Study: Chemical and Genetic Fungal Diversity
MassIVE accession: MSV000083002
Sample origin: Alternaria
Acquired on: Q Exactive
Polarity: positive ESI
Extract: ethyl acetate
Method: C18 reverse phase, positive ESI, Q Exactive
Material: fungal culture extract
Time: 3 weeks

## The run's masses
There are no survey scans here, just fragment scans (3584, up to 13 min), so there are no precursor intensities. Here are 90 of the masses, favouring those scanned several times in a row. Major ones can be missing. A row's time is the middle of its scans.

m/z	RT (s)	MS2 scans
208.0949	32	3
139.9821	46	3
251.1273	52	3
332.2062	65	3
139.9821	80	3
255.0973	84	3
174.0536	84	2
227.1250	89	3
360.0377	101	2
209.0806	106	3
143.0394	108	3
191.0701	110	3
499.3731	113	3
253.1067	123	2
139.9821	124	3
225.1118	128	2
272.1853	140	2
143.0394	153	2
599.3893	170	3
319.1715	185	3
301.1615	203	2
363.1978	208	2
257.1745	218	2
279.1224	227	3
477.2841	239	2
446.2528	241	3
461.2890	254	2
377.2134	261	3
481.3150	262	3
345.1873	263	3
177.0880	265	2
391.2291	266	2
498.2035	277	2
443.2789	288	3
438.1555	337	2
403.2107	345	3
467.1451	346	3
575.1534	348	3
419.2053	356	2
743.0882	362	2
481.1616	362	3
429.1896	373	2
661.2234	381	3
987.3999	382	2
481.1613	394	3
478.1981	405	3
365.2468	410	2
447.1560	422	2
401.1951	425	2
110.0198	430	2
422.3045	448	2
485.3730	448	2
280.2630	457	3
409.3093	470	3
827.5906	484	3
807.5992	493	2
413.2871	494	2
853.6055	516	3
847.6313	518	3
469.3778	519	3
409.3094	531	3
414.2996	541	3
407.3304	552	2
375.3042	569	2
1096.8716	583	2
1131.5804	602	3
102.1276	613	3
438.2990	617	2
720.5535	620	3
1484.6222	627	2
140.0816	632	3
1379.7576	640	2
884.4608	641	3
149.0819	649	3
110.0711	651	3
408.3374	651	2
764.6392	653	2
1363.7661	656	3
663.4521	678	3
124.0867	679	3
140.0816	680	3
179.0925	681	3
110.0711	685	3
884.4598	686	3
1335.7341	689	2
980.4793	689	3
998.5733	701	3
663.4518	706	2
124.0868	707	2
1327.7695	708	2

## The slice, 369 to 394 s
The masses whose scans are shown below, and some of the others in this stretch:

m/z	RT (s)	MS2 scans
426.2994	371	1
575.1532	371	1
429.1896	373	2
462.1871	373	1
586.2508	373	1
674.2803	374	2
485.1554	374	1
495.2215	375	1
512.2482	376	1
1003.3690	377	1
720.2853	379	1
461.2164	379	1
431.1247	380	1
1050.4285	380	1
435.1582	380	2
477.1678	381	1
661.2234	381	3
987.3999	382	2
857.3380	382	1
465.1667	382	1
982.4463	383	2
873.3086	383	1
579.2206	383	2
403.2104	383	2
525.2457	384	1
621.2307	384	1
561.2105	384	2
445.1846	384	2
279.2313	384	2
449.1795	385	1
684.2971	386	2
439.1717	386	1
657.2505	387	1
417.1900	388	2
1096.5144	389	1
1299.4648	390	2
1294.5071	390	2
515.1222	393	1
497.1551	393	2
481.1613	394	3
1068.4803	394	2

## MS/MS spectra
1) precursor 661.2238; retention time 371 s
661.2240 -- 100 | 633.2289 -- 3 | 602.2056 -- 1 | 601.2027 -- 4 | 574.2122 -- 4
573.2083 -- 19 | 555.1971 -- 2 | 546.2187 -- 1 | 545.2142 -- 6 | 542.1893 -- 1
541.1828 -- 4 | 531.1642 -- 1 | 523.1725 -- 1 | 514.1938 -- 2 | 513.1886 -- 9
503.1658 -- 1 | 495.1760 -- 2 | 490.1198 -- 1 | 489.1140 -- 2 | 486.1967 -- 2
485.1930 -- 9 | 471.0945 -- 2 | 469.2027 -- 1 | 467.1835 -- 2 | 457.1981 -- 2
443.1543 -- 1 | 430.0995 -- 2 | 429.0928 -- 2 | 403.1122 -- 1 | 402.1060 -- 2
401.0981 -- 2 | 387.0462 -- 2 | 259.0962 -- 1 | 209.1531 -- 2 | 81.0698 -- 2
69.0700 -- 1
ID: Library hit: CC(=O)OC1(C)C(=O)C2=COC3(C=C2C(=C2C(=O)C(C)(OC(C)=O)C(=O)C4=COC5(CCCC(C)O5)CC42)C1=O)CCCC(C)O3; C34H38O12; [M+Na]+.
Assigned peaks: 69.0700 C5H9+; 81.0698 C6H9+; 209.1531 C13H21O2+; 259.0962 C15H15O4+; 387.0462 C20H12NaO7+; 401.0981 C22H18NaO6+; 429.0928 C23H18NaO7+; 443.1543 C20H27O11+; 457.1981 C27H30NaO5+; 485.1930 C28H30NaO6+; 489.1140 C25H22NaO9+; 495.1760 C29H28NaO6+; 503.1658 C27H28NaO8+; 555.1971 C31H32NaO8+; 573.2083 C31H34NaO9+ loss of C3H4O3; 601.2027 C32H34NaO10+ loss of C2H4O2; 633.2289 C33H38NaO11+ loss of CO; 661.2240 precursor

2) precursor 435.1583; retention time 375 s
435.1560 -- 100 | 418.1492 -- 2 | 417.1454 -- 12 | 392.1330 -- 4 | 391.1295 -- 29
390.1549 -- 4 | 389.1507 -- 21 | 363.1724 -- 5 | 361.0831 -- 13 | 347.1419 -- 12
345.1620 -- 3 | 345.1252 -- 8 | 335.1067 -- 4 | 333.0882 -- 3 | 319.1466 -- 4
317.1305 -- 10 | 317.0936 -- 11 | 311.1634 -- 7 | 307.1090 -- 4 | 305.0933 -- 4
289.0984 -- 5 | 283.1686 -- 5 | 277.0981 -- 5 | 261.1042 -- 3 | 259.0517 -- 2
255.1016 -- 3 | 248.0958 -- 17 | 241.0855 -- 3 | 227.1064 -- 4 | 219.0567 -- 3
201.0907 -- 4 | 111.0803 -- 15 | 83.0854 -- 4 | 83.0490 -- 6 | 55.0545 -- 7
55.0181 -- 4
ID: Reads as metal adduct ion.

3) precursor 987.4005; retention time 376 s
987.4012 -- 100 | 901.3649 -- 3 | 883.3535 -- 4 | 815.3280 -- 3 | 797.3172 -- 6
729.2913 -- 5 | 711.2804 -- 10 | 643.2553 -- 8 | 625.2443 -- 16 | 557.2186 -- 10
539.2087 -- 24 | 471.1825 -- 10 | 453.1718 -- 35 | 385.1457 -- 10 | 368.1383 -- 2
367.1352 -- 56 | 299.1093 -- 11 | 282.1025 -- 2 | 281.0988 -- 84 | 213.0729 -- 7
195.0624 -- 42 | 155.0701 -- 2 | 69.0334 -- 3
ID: Likely formula C44H68O23 ([M+Na]+, ion C44H68NaO23+). Likely class: Carboxylic acids and derivatives.
Assigned peaks: 195.0624 C8H12NaO4+; 213.0729 C8H14NaO5+; 281.0988 C12H18NaO6+; 299.1093 C12H20NaO7+; 367.1352 C16H24NaO8+; 385.1457 C16H26NaO9+; 453.1718 C20H30NaO10+; 471.1825 C20H32NaO11+; 557.2186 C24H38NaO13+; 625.2443 C28H42NaO14+; 643.2553 C28H44NaO15+; 711.2804 C32H48NaO16+; 729.2913 C32H50NaO17+; 797.3172 C36H54NaO18+; 883.3535 C40H60NaO20+; 987.4012 precursor
Candidates for C44H68O23 [M+Na]+, with the chance of each: CC(O)CC(=O)OC(C)CC(=O)OC(C)CC(=O)OC(C)CC(=O)OC(C)CC(=O)OC(C)CC(=O)OC(C)CC(=O)OC(C)CC(=O)OC(C)CC(=O)OC(C)CC(=O)OC(C)CC(=O)O (in silico), p=0.22; not listed, p=0.78

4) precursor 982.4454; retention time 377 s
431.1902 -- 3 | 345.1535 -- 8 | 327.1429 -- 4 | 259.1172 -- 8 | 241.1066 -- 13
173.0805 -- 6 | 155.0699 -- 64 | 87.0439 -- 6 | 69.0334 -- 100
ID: Comes out with scan 3, and the two masses fit one molecule, C44H68O23, as [M+Na]+ there and [M+NH4]+ here. That would make the ion C44H72NO23+.
Assigned peaks: 69.0334 C4H5O+; 87.0439 C4H7O2+; 155.0699 C8H11O3+; 173.0805 C8H13O4+; 241.1066 C12H17O5+; 259.1172 C12H19O6+; 327.1429 C16H23O7+; 345.1535 C16H25O8+
Candidates for C44H68O23 [M+NH4]+, with the chance of each: CC(O)CC(=O)OC(C)CC(=O)OC(C)CC(=O)OC(C)CC(=O)OC(C)CC(=O)OC(C)CC(=O)OC(C)CC(=O)OC(C)CC(=O)OC(C)CC(=O)OC(C)CC(=O)OC(C)CC(=O)O (in silico), p=0.19; not listed, p=0.81

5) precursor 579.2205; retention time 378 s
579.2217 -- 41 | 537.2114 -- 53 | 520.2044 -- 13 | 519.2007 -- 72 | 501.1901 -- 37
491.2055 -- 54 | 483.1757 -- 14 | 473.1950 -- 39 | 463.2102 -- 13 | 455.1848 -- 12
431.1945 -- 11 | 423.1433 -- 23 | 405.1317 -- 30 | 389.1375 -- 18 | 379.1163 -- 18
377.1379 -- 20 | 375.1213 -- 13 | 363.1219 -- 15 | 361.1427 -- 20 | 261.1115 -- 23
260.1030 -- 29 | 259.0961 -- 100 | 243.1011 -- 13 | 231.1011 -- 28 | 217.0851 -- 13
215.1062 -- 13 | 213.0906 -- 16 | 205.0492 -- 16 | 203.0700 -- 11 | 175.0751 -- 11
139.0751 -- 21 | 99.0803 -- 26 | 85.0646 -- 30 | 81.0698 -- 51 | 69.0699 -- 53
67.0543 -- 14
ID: Likely formula C32H34O10 ([M+H]+, ion C32H35O10+).
Assigned peaks: 67.0543 C5H7+; 69.0699 C5H9+; 81.0698 C6H9+; 85.0646 C5H9O+; 99.0803 C6H11O+; 139.0751 C8H11O2+; 175.0751 C11H11O2+; 203.0700 C12H11O3+; 205.0492 C11H9O4+; 213.0906 C14H13O2+; 215.1062 C14H15O2+; 217.0851 C13H13O3+; 231.1011 C14H15O3+; 243.1011 C15H15O3+; 259.0961 C15H15O4+; 260.1030 C15H16O4+•; 261.1115 C15H17O4+; 361.1427 C23H21O4+; 363.1219 C22H19O5+; 375.1213 C23H19O5+; 377.1379 C23H21O5+; 379.1163 C22H19O6+; 389.1375 C24H21O5+; 405.1317 C24H21O6+; 423.1433 C24H23O7+; 455.1848 C29H27O5+; 463.2102 C28H31O6+; 473.1950 C29H29O6+; 491.2055 C29H31O7+ loss of C3H4O3; 501.1901 C30H29O7+ loss of C2H6O3; 519.2007 C30H31O8+ loss of C2H4O2; 537.2114 C30H33O9+ loss of C2H2O; 579.2217 precursor

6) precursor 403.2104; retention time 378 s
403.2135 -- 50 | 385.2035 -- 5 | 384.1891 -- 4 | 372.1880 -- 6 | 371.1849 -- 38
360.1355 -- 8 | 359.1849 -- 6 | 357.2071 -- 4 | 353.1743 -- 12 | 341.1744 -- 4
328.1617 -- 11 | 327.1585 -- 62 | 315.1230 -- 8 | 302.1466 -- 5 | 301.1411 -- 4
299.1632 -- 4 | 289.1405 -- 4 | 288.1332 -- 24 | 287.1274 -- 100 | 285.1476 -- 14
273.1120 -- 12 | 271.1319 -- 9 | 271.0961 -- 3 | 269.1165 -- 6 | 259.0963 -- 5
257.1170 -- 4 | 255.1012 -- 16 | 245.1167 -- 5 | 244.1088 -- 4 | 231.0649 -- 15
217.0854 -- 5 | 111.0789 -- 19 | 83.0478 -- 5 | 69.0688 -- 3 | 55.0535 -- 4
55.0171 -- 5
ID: Likely formula C23H30O6 ([M+H]+, ion C23H31O6+).
Assigned peaks: 55.0171 C3H3O+; 55.0535 C4H7+; 217.0854 C13H13O3+; 231.0649 C13H11O4+; 245.1167 C15H17O3+; 255.1012 C16H15O3+; 257.1170 C16H17O3+; 259.0963 C15H15O4+; 269.1165 C17H17O3+; 271.1319 C17H19O3+; 273.1120 C16H17O4+; 285.1476 C18H21O3+; 287.1274 C17H19O4+; 299.1632 C19H23O3+; 315.1230 C18H19O5+ loss of C5H12O; 327.1585 C20H23O4+ loss of C3H8O2; 341.1744 C21H25O4+ loss of C2H6O2; 353.1743 C22H25O4+; 359.1849 C21H27O5+ loss of C2H4O; 371.1849 C22H27O5+ loss of CH4O; 403.2135 precursor

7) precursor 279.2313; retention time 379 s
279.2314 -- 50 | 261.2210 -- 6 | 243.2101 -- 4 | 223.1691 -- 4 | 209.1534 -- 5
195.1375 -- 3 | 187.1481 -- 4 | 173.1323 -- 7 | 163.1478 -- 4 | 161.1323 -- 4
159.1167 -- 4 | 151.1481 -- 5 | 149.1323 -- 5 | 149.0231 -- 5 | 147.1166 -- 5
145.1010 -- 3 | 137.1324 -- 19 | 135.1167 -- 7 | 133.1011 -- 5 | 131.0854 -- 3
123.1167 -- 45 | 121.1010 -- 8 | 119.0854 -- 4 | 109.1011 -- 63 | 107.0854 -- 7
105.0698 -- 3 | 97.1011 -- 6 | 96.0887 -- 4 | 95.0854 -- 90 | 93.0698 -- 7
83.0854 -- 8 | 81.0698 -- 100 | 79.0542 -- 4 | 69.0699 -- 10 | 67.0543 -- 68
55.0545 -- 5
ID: The ion is C18H31O2+. Likely class: Fatty Acyls. May be an in-source fragment.
Assigned peaks: 55.0545 C4H7+; 67.0543 C5H7+; 69.0699 C5H9+; 79.0542 C6H7+; 81.0698 C6H9+; 83.0854 C6H11+; 93.0698 C7H9+; 95.0854 C7H11+; 97.1011 C7H13+; 107.0854 C8H11+; 109.1011 C8H13+; 119.0854 C9H11+; 121.1010 C9H13+; 123.1167 C9H15+; 133.1011 C10H13+; 135.1167 C10H15+; 137.1324 C10H17+; 147.1166 C11H15+; 149.1323 C11H17+; 151.1481 C11H19+; 209.1534 C13H21O2+ loss of C5H10; 223.1691 C14H23O2+ loss of C4H8; 243.2101 C18H27+ loss of 2 H2O; 261.2210 C18H29O+ loss of H2O; 279.2314 precursor

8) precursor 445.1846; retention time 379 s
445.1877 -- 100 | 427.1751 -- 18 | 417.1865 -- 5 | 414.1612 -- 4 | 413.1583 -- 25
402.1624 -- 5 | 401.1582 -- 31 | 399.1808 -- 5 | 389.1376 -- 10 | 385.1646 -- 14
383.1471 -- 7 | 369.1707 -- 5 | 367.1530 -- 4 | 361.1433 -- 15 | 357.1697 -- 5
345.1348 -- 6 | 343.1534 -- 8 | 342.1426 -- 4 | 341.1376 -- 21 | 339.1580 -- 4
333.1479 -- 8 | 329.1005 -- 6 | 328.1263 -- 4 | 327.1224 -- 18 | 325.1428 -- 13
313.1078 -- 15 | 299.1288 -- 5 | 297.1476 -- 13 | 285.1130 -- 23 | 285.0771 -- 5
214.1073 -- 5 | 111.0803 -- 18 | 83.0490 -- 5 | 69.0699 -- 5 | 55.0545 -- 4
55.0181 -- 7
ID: Likely formula C24H28O8 ([M+H]+, ion C24H29O8+).
Assigned peaks: 55.0181 C3H3O+; 55.0545 C4H7+; 69.0699 C5H9+; 83.0490 C5H7O+; 111.0803 C7H11O+; 297.1476 C19H21O3+; 313.1078 C18H17O5+; 325.1428 C20H21O4+; 327.1224 C19H19O5+; 329.1005 C18H17O6+; 333.1479 C22H21O3+; 339.1580 C21H23O4+; 341.1376 C20H21O5+; 343.1534 C20H23O5+; 357.1697 C21H25O5+ loss of C3H4O3; 361.1433 C23H21O4+; 367.1530 C22H23O5+ loss of C2H6O3; 369.1707 C22H25O5+ loss of C2H4O3; 383.1471 C22H23O6+ loss of C2H6O2; 385.1646 C22H25O6+ loss of C2H4O2; 399.1808 C23H27O6+ loss of CH2O2; 401.1582 C22H25O7+ loss of C2H4O; 413.1583 C23H25O7+ loss of CH4O; 427.1751 C24H27O7+ loss of H2O; 445.1877 precursor

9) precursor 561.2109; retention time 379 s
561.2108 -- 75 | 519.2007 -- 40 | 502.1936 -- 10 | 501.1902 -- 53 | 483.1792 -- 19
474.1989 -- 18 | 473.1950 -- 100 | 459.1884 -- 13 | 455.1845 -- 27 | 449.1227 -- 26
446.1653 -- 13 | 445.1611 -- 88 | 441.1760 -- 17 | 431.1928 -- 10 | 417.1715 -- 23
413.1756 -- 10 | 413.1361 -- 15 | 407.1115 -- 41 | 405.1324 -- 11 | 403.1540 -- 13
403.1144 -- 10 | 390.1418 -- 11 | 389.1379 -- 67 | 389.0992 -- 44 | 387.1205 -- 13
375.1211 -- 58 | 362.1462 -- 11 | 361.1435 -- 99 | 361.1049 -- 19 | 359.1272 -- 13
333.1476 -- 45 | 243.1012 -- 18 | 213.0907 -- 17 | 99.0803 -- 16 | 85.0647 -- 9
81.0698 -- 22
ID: Best ion formula, uncertain: C32H33O9+. Another ion of the same compound would help confirm this.
Assigned peaks: 81.0698 C6H9+; 85.0647 C5H9O+; 99.0803 C6H11O+; 213.0907 C14H13O2+; 243.1012 C15H15O3+; 333.1476 C22H21O3+; 359.1272 C23H19O4+; 361.1435 C23H21O4+; 375.1211 C23H19O5+; 387.1205 C24H19O5+; 389.1379 C24H21O5+; 403.1540 C25H23O5+; 405.1324 C24H21O6+; 407.1115 C23H19O7+; 413.1361 C26H21O5+; 413.1756 C27H25O4+; 449.1227 C25H21O8+; 455.1845 C29H27O5+; 473.1950 C29H29O6+ loss of C3H4O3; 483.1792 C30H27O6+ loss of C2H6O3; 501.1902 C30H29O7+ loss of C2H4O2; 519.2007 C30H31O8+ loss of C2H2O; 561.2108 precursor

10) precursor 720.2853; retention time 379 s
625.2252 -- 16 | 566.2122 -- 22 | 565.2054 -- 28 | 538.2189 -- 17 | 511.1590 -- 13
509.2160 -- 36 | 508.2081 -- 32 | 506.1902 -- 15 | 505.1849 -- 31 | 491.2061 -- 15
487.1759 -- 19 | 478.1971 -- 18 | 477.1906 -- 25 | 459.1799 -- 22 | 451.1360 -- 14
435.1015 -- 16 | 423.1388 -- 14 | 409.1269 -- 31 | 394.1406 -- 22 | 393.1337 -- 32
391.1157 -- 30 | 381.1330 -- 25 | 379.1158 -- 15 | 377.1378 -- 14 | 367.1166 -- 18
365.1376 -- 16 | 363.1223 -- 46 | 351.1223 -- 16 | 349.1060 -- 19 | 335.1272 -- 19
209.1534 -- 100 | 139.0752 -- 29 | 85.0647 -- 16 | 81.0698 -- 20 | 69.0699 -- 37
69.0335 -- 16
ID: Likely formula C35H42O15 ([M+NH4]+, ion C35H46NO15+).
Assigned peaks: 69.0335 C4H5O+; 69.0699 C5H9+; 81.0698 C6H9+; 85.0647 C5H9O+; 139.0752 C8H11O2+; 209.1534 C13H21O2+; 335.1272 C21H19O4+; 349.1060 C21H17O5+; 351.1223 C21H19O5+; 363.1223 C22H19O5+; 365.1376 C22H21O5+; 367.1166 C21H19O6+; 377.1378 C23H21O5+; 379.1158 C22H19O6+; 381.1330 C22H21O6+; 391.1157 C23H19O6+; 393.1337 C23H21O6+; 394.1406 C23H22O6+•; 409.1269 C23H21O7+; 435.1015 C16H21NO13+•; 477.1906 C28H29O7+; 478.1971 C28H30O7+•; 491.2061 C29H31O7+; 508.2081 C29H32O8+•; 509.2160 C29H33O8+; 511.1590 C27H27O10+; 538.2189 C30H34O9+•; 566.2122 C31H34O10+•; 625.2252 C33H37O12+

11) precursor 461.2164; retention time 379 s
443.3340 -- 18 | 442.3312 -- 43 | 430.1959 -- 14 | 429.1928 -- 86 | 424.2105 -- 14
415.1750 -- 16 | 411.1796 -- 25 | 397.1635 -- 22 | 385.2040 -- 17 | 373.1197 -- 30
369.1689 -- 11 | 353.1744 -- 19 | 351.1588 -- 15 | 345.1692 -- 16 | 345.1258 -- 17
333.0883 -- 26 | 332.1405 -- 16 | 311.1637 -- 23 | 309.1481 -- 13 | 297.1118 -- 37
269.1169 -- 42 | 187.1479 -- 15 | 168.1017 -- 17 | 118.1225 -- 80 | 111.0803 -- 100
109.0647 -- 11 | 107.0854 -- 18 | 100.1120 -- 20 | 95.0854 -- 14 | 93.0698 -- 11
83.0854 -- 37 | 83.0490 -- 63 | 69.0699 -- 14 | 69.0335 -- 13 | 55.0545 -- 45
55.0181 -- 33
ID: Likely formula C25H32O8 ([M+H]+, ion C25H33O8+).
Assigned peaks: 55.0181 C3H3O+; 55.0545 C4H7+; 69.0335 C4H5O+; 69.0699 C5H9+; 83.0490 C5H7O+; 83.0854 C6H11+; 93.0698 C7H9+; 95.0854 C7H11+; 107.0854 C8H11+; 109.0647 C7H9O+; 111.0803 C7H11O+; 187.1479 C14H19+; 269.1169 C17H17O3+; 297.1118 C18H17O4+; 309.1481 C20H21O3+; 311.1637 C20H23O3+; 332.1405 C22H20O3+•; 345.1692 C20H25O5+; 351.1588 C22H23O4+; 353.1744 C22H25O4+; 369.1689 C22H25O5+ loss of C3H8O3; 397.1635 C23H25O6+; 411.1796 C24H27O6+; 415.1750 C23H27O7+ loss of C2H6O

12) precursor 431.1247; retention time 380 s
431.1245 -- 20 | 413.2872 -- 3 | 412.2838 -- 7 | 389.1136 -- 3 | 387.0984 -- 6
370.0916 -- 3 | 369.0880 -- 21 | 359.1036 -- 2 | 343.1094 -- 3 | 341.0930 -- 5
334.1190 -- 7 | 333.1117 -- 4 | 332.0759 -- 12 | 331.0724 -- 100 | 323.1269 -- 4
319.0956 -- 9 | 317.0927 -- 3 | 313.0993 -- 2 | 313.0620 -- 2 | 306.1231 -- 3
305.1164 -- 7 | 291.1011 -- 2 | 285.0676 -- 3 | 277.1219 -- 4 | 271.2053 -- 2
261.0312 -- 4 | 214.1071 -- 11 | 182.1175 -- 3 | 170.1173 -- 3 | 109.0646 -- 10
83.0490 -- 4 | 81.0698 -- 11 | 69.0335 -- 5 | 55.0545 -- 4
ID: By mass alone: 109.0646 C7H9O+, 81.0698 C6H9+, 69.0335 C4H5O+. Formula candidates: C21H20FN2O7+ 0.10.

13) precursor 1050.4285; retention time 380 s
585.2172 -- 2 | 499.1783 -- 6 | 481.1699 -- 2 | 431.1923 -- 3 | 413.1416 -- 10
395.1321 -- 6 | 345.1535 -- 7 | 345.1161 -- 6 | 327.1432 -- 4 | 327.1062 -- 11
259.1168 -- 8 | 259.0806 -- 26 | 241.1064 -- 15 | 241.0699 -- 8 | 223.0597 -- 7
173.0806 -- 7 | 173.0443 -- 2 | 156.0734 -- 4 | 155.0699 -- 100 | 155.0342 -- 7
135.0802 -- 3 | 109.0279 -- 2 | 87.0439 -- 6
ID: By mass alone: 155.0699 C8H11O3+, 155.0342 C7H7O4+, 87.0439 C4H7O2+.

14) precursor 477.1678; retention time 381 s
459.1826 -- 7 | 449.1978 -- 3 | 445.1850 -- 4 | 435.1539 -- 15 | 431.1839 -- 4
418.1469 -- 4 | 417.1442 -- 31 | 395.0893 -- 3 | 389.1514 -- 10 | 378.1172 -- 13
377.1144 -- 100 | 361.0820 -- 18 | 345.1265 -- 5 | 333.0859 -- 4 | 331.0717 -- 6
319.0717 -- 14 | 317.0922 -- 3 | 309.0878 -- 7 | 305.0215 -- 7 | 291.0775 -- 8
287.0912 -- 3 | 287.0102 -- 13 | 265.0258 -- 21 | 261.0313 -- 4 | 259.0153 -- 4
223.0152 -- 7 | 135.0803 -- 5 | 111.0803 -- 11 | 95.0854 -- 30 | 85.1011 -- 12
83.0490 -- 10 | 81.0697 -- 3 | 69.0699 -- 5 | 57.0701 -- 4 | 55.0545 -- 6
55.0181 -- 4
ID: By mass alone: 111.0803 C7H11O+, 95.0854 C7H11+, 85.1011 C6H13+, 83.0490 C5H7O+, 55.0545 C4H7+.

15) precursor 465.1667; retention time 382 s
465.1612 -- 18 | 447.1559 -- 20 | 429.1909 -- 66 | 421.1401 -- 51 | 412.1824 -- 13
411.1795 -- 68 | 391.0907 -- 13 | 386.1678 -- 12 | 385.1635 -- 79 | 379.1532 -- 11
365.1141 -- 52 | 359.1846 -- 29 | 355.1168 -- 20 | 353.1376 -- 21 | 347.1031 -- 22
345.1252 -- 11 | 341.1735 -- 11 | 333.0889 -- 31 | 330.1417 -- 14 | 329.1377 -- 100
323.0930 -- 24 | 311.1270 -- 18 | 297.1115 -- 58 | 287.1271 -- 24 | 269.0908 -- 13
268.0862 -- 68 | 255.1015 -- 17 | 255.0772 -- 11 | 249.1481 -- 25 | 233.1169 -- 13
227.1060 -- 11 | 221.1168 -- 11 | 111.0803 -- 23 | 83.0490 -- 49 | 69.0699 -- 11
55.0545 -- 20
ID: Likely formula C24H29ClO7 ([M+H]+, ion C24H30ClO7+).
Assigned peaks: 55.0545 C4H7+; 69.0699 C5H9+; 83.0490 C5H7O+; 111.0803 C7H11O+; 221.1168 C13H17O3+; 227.1060 C15H15O2+; 233.1169 C14H17O3+; 249.1481 C15H21O3+; 255.0772 C13H16ClO3+; 255.1015 C16H15O3+; 268.0862 C14H17ClO3+•; 287.1271 C17H19O4+; 297.1115 C18H17O4+; 311.1270 C19H19O4+; 329.1377 C19H21O5+; 333.0889 C18H18ClO4+; 341.1735 C21H25O4+; 345.1252 C20H22ClO3+; 347.1031 C19H20ClO4+; 353.1376 C21H21O5+; 359.1846 C21H27O5+; 365.1141 C19H22ClO5+; 379.1532 C23H23O5+; 385.1635 C22H25O6+ loss of C2H5ClO; 411.1795 C24H27O6+; 421.1401 C22H26ClO6+ loss of C2H4O; 429.1909 C24H29O7+ loss of HCl; 447.1559 C24H28ClO6+ loss of H2O

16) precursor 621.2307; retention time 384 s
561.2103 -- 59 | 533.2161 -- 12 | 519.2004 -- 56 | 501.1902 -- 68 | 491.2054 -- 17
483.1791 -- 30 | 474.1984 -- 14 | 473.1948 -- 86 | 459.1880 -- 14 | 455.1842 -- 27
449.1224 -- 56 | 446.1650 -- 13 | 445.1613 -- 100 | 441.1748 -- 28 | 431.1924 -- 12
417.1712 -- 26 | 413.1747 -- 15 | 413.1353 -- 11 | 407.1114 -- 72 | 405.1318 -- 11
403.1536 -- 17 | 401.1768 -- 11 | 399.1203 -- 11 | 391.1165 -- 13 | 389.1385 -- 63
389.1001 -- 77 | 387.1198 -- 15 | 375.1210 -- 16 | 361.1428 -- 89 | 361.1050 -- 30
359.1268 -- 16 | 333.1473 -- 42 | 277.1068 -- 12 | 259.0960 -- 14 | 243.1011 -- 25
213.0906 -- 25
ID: Likely formula C34H36O11 ([M+H]+, ion C34H37O11+).
Assigned peaks: 213.0906 C14H13O2+; 243.1011 C15H15O3+; 259.0960 C15H15O4+; 277.1068 C15H17O5+; 333.1473 C22H21O3+; 359.1268 C23H19O4+; 361.1050 C22H17O5+; 361.1428 C23H21O4+; 375.1210 C23H19O5+; 389.1001 C23H17O6+; 389.1385 C24H21O5+; 391.1165 C23H19O6+; 403.1536 C25H23O5+; 405.1318 C24H21O6+; 407.1114 C23H19O7+; 413.1747 C27H25O4+; 441.1748 C21H29O10+; 449.1224 C25H21O8+; 455.1842 C29H27O5+; 473.1948 C29H29O6+; 483.1791 C30H27O6+; 491.2054 C29H31O7+; 501.1902 C30H29O7+; 519.2004 C30H31O8+; 533.2161 C31H33O8+ loss of C3H4O3; 561.2103 C32H33O9+ loss of C2H4O2

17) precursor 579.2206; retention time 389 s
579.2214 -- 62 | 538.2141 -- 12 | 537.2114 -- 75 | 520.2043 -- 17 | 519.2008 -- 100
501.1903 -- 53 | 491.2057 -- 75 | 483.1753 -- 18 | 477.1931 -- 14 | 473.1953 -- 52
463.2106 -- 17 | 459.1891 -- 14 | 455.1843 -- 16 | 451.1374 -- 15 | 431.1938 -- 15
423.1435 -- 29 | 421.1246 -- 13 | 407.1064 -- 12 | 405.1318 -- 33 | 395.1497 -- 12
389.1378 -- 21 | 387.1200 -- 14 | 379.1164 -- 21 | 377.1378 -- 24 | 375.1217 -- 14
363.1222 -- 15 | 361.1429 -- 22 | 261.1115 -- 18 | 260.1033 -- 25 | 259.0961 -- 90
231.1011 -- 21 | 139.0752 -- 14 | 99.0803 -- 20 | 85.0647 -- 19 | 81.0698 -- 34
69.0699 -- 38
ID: Likely formula C32H34O10 ([M+H]+, ion C32H35O10+).
Assigned peaks: 69.0699 C5H9+; 81.0698 C6H9+; 85.0647 C5H9O+; 99.0803 C6H11O+; 139.0752 C8H11O2+; 231.1011 C14H15O3+; 259.0961 C15H15O4+; 260.1033 C15H16O4+•; 261.1115 C15H17O4+; 361.1429 C23H21O4+; 363.1222 C22H19O5+; 375.1217 C23H19O5+; 377.1378 C23H21O5+; 379.1164 C22H19O6+; 389.1378 C24H21O5+; 395.1497 C23H23O6+; 405.1318 C24H21O6+; 423.1435 C24H23O7+; 451.1374 C25H23O8+; 455.1843 C29H27O5+; 463.2106 C28H31O6+; 473.1953 C29H29O6+; 491.2057 C29H31O7+ loss of C3H4O3; 501.1903 C30H29O7+ loss of C2H6O3; 519.2008 C30H31O8+ loss of C2H4O2; 537.2114 C30H33O9+ loss of C2H2O; 579.2214 precursor

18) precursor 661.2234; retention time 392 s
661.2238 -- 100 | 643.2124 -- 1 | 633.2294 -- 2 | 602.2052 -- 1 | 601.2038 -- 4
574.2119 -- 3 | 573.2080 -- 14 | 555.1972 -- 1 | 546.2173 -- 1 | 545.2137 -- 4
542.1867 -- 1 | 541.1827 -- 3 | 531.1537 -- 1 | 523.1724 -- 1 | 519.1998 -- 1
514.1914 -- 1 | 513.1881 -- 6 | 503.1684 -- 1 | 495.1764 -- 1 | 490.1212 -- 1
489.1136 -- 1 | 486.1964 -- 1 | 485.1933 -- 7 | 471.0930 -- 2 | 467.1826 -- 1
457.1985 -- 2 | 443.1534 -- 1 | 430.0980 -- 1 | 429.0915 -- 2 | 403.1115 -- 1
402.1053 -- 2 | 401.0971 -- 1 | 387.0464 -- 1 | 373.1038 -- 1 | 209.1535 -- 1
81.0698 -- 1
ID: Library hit: CC(=O)OC1(C)C(=O)C2=COC3(C=C2C(=C2C(=O)C(C)(OC(C)=O)C(=O)C4=COC5(CCCC(C)O5)CC42)C1=O)CCCC(C)O3; C34H38O12; [M+Na]+.
Assigned peaks: 81.0698 C6H9+; 209.1535 C13H21O2+; 373.1038 C21H18NaO5+; 387.0464 C20H12NaO7+; 402.1053 C22H19NaO6+•; 485.1933 C28H30NaO6+; 489.1136 C25H22NaO9+; 495.1764 C29H28NaO6+; 545.2137 C30H34NaO8+; 555.1972 C31H32NaO8+; 573.2080 C31H34NaO9+ loss of C3H4O3; 601.2038 C32H34NaO10+ loss of C2H4O2; 633.2294 C33H38NaO11+ loss of CO; 643.2124 C34H36NaO11+ loss of H2O; 661.2238 precursor

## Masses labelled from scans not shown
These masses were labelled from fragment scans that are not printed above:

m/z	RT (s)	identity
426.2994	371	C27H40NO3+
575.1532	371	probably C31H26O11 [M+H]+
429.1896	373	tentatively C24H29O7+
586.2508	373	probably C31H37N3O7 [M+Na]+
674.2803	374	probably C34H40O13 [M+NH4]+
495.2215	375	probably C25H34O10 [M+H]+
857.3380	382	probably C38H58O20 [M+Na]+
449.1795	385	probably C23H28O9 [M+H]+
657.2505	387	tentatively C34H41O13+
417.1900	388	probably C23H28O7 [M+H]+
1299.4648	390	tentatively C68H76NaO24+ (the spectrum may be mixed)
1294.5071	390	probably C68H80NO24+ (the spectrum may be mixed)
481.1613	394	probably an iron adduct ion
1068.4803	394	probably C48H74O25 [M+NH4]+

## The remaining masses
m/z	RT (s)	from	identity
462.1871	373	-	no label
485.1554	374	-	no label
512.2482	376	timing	probably [M+NH4]+ of the molecule that gives 495.2215 (C25H34O10)
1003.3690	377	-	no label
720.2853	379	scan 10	probably C35H42O15 [M+NH4]+
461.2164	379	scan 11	probably C25H32O8 [M+H]+
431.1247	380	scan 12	no label
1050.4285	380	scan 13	no label
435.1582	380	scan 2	probably a metal adduct ion
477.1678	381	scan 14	no label
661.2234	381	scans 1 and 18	putatively CC(=O)OC1(C)C(=O)C2=COC3(C=C2C(=C2C(=O)C(C)(OC(C)=O)C(=O)C4=COC5(CCCC(C)O5)CC42)C1=O)CCCC(C)O3, C34H38O12 [M+Na]+
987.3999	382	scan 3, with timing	probably [M+Na]+ of the molecule that gives 982.4463 (C44H68O23)
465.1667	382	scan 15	probably C24H29ClO7 [M+H]+
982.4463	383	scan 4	probably C44H68O23 [M+NH4]+
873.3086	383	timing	probably [M+K]+ of the molecule that gives 857.3380 (C38H58O20)
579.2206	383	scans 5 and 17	probably C32H34O10 [M+H]+
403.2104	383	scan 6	probably C23H30O6 [M+H]+
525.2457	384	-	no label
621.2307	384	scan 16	probably C34H36O11 [M+H]+
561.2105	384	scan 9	tentatively C32H33O9+
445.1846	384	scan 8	probably C24H28O8 [M+H]+
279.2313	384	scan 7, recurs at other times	C18H31O2+ (perhaps background, or a peak's tail)
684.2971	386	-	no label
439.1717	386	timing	probably [M+Na]+ of the molecule that gives 417.1900 (C23H28O7)
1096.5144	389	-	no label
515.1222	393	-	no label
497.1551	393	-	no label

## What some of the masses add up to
- At 375 s, 2 masses probably come from one molecule, C25H34O10: 495.2215 [M+H]+ and 512.2482 [M+NH4]+.
- At 382 s, 2 masses probably come from one molecule, C38H58O20: 857.3380 [M+Na]+ and 873.3086 [M+K]+.
- At 383 s, 2 masses probably come from one molecule, C44H68O23: 982.4463 [M+NH4]+ and 987.3999 [M+Na]+.
- At 388 s, 2 masses probably come from one molecule, C23H28O7: 417.1900 [M+H]+ and 439.1717 [M+Na]+.